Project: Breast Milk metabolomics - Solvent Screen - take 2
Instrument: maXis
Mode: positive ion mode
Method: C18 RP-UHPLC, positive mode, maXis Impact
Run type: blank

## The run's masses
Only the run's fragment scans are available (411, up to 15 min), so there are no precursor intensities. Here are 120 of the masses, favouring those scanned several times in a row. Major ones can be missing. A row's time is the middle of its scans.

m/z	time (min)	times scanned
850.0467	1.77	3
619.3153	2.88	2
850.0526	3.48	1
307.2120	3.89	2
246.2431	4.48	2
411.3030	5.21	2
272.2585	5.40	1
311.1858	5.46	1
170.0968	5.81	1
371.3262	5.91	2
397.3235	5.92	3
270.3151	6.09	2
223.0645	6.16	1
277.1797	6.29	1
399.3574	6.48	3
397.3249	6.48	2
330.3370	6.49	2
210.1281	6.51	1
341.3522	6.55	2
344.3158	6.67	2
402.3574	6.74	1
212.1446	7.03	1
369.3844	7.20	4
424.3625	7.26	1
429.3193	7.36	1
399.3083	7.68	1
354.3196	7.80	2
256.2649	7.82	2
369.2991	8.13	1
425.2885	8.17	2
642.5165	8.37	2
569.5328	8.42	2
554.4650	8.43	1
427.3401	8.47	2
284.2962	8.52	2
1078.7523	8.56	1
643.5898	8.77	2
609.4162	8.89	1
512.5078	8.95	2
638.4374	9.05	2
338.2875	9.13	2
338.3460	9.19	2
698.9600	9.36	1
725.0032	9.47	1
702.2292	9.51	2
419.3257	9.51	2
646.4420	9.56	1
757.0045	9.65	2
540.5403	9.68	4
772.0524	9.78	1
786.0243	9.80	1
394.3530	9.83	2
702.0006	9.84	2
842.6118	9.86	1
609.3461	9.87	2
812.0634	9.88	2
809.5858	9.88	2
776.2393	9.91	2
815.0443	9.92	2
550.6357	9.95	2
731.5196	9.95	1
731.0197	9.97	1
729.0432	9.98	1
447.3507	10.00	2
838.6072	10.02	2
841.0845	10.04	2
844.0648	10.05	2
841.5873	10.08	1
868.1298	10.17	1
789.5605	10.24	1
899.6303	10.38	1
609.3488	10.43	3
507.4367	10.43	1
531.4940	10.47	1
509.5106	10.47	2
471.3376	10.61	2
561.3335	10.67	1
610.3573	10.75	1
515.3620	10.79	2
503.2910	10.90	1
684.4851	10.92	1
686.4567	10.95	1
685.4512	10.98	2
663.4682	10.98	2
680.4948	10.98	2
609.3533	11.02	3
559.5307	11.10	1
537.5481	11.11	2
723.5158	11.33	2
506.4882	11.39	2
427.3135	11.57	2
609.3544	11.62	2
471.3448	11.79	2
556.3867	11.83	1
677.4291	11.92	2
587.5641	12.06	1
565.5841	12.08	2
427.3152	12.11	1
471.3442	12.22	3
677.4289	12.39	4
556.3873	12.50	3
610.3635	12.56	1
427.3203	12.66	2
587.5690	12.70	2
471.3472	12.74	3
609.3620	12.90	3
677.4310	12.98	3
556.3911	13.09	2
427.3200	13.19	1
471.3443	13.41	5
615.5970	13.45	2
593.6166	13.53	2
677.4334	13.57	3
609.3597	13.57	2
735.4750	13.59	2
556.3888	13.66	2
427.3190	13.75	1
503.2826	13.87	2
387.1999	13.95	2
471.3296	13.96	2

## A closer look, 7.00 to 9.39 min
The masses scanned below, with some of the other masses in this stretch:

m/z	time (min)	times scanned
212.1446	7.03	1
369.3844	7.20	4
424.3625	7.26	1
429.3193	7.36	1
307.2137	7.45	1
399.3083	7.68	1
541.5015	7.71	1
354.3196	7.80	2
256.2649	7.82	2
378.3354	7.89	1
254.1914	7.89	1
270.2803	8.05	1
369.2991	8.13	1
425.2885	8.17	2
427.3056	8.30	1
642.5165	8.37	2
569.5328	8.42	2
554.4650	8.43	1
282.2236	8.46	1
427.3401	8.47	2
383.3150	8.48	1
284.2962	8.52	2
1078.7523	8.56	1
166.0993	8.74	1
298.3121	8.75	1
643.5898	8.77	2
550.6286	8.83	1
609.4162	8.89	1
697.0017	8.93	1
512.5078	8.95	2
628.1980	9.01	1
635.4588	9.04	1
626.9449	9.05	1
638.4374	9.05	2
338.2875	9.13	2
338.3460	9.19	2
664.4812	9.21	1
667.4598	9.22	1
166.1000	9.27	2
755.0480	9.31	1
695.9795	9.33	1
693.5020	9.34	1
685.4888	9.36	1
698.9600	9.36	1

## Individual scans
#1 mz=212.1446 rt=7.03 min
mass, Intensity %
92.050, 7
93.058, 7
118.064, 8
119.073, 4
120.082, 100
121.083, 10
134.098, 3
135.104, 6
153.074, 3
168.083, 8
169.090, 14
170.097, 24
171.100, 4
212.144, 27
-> [M+H]+ of C15H17N; best candidate, uncertain: N-phenyl-4-propan-2-ylaniline, CC(C)c1ccc(Nc2ccccc2)cc1. Likely class: Benzene and substituted derivatives.
Peak assignments: 92.050 C6H6N+ loss of C9H12 | 118.064 C8H8N+ loss of C7H10 | 120.082 C8H10N+ loss of C7H8 | 170.097 C12H12N+ loss of C3H6 | 212.144 precursor
Ranked candidates for C15H17N [M+H]+: N-phenyl-4-propan-2-ylaniline, CC(C)c1ccc(Nc2ccccc2)cc1: 0.66 | none of these: 0.34

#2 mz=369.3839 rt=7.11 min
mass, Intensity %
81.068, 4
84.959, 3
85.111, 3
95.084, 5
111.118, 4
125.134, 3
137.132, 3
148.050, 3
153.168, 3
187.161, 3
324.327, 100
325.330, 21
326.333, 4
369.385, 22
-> [M+H]+ of C23H48N2O; probably Stearamidopropyl dimethylamine, CCCCCCCCCCCCCCCCCC(=O)NCCCN(C)C or a near isomer. Likely class: Fatty Acyls.
Peak assignments: 81.068 C6H9+ | 95.084 C7H11+ | 324.327 C21H42NO+ loss of C2H7N | 369.385 precursor

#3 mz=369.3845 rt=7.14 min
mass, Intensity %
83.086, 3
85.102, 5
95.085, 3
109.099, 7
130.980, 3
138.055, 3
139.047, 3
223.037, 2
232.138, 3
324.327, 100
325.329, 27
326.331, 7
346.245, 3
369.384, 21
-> [M+H]+ of C23H48N2O; probably Stearamidopropyl dimethylamine, CCCCCCCCCCCCCCCCCC(=O)NCCCN(C)C or a near isomer. Likely class: Fatty Acyls.
Peak assignments: 85.102 C6H13+ | 324.327 C21H42NO+ loss of C2H7N | 369.384 precursor

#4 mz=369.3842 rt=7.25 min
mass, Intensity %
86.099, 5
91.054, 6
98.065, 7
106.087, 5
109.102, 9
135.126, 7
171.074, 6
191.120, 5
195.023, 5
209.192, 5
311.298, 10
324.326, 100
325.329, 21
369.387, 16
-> Ion C23H49N2O+, likely [M+H]+ of C23H48N2O; structure open.
Peak assignments: 91.054 C7H7+ | 109.102 C8H13+ | 324.326 C21H42NO+ loss of C2H7N | 369.387 precursor
Ranked candidates for C23H48N2O [M+H]+: Stearamidopropyl dimethylamine, CCCCCCCCCCCCCCCCCC(=O)NCCCN(C)C: 0.43 | N-[3-(dimethylamino)propyl]-16-methylheptadecanamide, CC(C)CCCCCCCCCCCCCCC(=O)NCCCN(C)C: 0.10 | N-[1-(dimethylamino)propan-2-yl]octadecanamide, CCCCCCCCCCCCCCCCCC(=O)NC(C)CN(C)C: 0.05 | none of these: 0.42

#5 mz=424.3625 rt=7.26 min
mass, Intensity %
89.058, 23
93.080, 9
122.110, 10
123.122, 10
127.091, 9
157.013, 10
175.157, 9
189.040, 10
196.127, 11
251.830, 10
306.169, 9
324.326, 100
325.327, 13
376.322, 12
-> Best ion formula, uncertain: C22H50NO6+. This spectrum alone may not be enough to confirm it.
Peak assignments: 324.326 C21H42NO+

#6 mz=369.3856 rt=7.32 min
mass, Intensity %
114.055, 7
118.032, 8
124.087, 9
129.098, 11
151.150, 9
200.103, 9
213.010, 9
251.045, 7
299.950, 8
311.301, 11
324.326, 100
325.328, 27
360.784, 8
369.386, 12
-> Best ion formula, uncertain: C23H49N2O+.
Peak assignments: 151.150 C11H19+ | 324.326 C21H42NO+ loss of C2H7N | 369.386 precursor
Ranked candidates for C23H48N2O [M+H]+: Stearamidopropyl dimethylamine, CCCCCCCCCCCCCCCCCC(=O)NCCCN(C)C: 0.32 | N-[3-(dimethylamino)propyl]-16-methylheptadecanamide, CC(C)CCCCCCCCCCCCCCC(=O)NCCCN(C)C: 0.06 | none of these: 0.62

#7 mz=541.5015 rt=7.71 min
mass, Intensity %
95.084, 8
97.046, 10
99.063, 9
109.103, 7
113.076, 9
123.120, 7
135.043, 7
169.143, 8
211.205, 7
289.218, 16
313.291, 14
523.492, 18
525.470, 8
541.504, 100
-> Tentative formulas, best first: C37H65O2+, score 0.89. Under C37H65O2+: assigned ions: 525.470 C36H61O2+, 523.492 C37H63O+, 313.291 C23H37+, 289.218 C19H29O2+, 211.205 C14H27O+, 135.043 C8H7O2+, 95.084 C7H11+. Mass differences fit H2O to 523.492.

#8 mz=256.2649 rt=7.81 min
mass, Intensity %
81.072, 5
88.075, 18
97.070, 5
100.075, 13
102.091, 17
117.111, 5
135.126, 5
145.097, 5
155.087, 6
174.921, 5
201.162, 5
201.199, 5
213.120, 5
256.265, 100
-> Low-mass fragments fit 88.075 C4H10NO+.

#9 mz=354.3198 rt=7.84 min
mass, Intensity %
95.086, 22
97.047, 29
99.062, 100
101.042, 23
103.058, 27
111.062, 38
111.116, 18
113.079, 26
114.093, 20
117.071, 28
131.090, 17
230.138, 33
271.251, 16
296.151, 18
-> Low-mass fragments fit 114.093 C6H12NO+, 111.116 C8H15+, 95.086 C7H11+.

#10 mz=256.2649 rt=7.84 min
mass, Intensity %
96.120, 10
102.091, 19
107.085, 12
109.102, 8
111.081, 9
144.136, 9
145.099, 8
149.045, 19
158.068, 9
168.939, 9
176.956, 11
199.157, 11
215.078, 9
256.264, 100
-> Unassigned.

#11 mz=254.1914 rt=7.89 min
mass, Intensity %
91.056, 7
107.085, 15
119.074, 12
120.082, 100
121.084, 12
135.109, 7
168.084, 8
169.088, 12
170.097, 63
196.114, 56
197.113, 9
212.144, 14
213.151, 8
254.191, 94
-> Composition C18H24N+; not identified further.
Peak assignments: 107.085 C8H11+ loss of C10H13N | 120.082 C8H10N+ loss of C10H14 | 170.097 C12H12N+ loss of C6H12 | 196.114 C14H14N+ loss of C4H10 | 212.144 C15H18N+ loss of C3H6 | 254.191 precursor

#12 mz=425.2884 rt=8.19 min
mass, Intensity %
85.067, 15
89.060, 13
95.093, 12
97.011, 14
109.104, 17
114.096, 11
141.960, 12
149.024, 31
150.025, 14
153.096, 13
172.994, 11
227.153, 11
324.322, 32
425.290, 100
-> Low-mass fragments fit 89.060 C4H9O2+. Commonly read as 89.060 (polyethylene glycol unit), though other structures fit.

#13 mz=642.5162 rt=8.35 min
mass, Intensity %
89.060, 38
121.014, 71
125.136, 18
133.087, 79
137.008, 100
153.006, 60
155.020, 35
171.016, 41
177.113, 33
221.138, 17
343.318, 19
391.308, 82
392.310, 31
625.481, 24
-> Best ion formula, uncertain: C33H72NO10+. This spectrum alone may not be enough to confirm it.
Peak assignments: 89.060 C4H9O2+ | 121.014 C3H5O5+ | 133.087 C6H13O3+ | 137.008 C3H5O6+ | 177.113 C8H17O4+ | 221.138 C10H21O5+ | 343.318 C21H43O3+ | 625.481 C33H69O10+ loss of NH3

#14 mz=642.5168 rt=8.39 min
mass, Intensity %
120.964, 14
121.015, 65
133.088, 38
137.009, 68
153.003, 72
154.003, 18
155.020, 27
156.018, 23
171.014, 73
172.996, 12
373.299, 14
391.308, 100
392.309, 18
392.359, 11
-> Best ion formula, uncertain: C33H72NO10+. This spectrum alone may not be enough to confirm it.
Peak assignments: 121.015 C3H5O5+ | 133.088 C6H13O3+ | 137.009 C3H5O6+
Ranked candidates for C33H68O10 [M+NH4]+: CCCCCCCCCCCCCCCOCCOCCOCCOCCOCCOCCOCCOCCOCCO: 0.25 | none of these: 0.75

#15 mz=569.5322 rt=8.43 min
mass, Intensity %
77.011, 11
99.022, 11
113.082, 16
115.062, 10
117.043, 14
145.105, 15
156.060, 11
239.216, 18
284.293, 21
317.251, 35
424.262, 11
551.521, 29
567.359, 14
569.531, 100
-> Mass differences fit H2O to 551.521.

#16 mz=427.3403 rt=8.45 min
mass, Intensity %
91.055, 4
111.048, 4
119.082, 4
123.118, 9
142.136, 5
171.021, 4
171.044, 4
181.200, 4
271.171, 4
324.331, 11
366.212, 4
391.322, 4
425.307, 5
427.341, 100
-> Mass differences fit 2 H2O to 391.322. Low-mass fragments fit 123.118 C9H15+, 91.055 C7H7+. Commonly read as 91.055 (benzyl or tropylium), though other structures fit.

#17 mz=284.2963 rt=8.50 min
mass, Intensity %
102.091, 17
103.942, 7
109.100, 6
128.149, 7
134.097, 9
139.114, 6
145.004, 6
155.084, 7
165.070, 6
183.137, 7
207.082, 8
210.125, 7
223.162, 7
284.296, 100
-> Best ion formula, uncertain: C18H38NO+.

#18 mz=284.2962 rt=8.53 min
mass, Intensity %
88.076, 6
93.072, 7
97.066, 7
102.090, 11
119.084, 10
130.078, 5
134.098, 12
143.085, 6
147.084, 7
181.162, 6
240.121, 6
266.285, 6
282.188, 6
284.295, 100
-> Best ion formula, uncertain: C18H38NO+.

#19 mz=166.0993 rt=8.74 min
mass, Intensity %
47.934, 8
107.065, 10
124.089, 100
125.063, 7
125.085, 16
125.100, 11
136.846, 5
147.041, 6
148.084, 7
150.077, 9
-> Best ion formula, uncertain: C8H12N3O+. This scan alone may not settle the call.

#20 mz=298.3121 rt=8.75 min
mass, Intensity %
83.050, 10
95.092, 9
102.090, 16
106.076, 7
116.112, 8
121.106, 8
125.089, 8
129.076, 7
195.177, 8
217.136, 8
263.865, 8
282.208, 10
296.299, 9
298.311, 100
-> Unknown.

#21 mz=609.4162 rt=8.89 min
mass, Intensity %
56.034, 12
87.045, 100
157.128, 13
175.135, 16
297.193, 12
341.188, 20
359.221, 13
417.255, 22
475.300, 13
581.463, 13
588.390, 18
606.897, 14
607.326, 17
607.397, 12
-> Low-mass fragments fit 87.045 C4H7O2+.

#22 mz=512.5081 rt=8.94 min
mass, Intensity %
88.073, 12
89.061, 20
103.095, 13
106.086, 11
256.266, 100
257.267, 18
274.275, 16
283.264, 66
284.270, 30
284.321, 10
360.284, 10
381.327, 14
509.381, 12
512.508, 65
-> Tentative formulas, best first: C32H66NO3+, score 0.34. Low-mass fragments fit 106.086 C4H12NO2+, 89.061 C4H9O2+. Commonly read as 89.061 (polyethylene glycol unit), though other structures fit.

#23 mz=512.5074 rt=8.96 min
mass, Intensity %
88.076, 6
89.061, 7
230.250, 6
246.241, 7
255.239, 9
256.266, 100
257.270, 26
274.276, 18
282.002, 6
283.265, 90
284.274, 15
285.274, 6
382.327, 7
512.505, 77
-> Tentative formulas, best first: C32H66NO3+, score 0.52. If right, neutral C32H65NO3, [M+H]+. Under C32H66NO3+: assigned ions: 283.265 C18H35O2+, 274.276 C16H36NO2+, 256.266 C16H34NO+, 246.241 C14H32NO2+, 230.250 C14H32NO+, 88.076 C4H10NO+.

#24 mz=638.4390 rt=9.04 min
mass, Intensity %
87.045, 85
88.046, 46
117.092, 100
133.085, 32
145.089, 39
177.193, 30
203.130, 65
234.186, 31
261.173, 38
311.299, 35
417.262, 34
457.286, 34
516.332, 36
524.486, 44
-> Low-mass fragments fit 87.045 C4H7O2+.

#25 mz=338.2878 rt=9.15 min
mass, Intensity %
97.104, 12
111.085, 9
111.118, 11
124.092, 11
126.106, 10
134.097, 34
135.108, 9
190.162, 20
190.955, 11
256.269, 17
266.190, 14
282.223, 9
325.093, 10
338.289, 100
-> Mass differences fit C4H8 to 282.223. Low-mass fragments fit 111.118 C8H15+.

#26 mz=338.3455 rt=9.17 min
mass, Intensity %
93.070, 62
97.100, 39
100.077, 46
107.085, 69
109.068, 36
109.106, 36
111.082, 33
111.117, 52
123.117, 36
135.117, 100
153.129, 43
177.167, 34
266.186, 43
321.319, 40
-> Composition C22H44NO+; not identified further. This scan alone may not settle the call.

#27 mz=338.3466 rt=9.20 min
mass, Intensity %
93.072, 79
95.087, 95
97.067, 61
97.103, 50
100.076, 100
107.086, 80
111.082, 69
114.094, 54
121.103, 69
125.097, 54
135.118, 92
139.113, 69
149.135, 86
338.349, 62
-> Low-mass fragments fit 139.113 C9H15O+, 135.118 C10H15+, 121.103 C9H13+, 107.086 C8H11+, 97.103 C7H13+, 95.087 C7H11+.

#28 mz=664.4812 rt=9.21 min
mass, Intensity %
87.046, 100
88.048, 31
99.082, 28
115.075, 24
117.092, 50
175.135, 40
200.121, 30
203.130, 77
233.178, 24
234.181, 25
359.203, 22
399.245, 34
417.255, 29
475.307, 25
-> Tentative formulas, best first: C35H70NO8S+, score 0.22. Low-mass fragments fit 99.082 C6H11O+, 87.046 C4H7O2+.

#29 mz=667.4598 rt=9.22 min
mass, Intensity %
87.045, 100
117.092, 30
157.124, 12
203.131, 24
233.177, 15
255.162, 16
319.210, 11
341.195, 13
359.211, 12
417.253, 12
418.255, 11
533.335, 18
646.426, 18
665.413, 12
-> Low-mass fragments fit 117.092 C6H13O2+, 87.045 C4H7O2+.

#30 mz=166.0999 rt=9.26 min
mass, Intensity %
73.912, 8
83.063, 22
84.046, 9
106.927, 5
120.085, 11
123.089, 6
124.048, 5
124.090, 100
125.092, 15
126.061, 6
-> Mass differences fit C2H2O to 124.090. Low-mass fragments fit 84.046 C4H6NO+.

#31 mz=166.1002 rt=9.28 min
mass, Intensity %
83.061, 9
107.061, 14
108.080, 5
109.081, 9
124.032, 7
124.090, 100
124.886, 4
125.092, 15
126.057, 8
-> Ion C8H12N3O+, likely [M+H]+ of C8H11N3O; structure open. Some main peaks are unassigned, so the spectrum may be mixed.

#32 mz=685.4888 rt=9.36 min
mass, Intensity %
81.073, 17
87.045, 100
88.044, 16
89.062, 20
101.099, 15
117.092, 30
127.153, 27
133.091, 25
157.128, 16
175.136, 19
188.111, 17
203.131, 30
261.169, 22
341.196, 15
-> Low-mass fragments fit 87.045 C4H7O2+.

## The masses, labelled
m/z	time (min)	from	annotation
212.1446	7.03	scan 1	tentatively N-phenyl-4-propan-2-ylaniline, C15H17N [M+H]+, usually a lab contaminant
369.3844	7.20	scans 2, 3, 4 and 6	likely Stearamidopropyl dimethylamine or an isomer, C23H48N2O [M+H]+, usually a lab contaminant
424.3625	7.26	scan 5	tentatively C22H50NO6+
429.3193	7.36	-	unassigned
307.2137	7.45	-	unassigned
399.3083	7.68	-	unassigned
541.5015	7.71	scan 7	unassigned
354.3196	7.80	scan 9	unassigned
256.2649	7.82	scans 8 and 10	unassigned
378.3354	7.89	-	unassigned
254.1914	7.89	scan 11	C18H24N+
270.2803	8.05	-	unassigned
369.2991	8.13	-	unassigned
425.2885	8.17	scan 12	unassigned
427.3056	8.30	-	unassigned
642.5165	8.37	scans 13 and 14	tentatively C33H72NO10+
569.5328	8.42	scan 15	unassigned
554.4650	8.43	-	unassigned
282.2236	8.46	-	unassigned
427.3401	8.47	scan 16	unassigned
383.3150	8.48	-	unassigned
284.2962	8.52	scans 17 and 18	tentatively C18H38NO+
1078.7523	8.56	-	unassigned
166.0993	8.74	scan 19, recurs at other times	tentatively C8H12N3O+ (perhaps background, or a peak's tail)
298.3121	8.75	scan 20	unassigned
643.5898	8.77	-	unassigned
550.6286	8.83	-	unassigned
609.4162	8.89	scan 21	unassigned
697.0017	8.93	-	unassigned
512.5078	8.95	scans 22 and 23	unassigned
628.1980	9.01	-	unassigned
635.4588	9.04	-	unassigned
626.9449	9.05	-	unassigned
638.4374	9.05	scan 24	unassigned
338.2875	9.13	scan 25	unassigned
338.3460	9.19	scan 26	probably C22H44NO+
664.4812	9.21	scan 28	unassigned
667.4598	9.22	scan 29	unassigned
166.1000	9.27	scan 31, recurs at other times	probably C8H11N3O [M+H]+ (the spectrum may be mixed) (perhaps background, or a peak's tail)
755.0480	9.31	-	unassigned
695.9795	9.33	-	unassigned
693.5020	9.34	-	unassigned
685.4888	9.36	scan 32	unassigned
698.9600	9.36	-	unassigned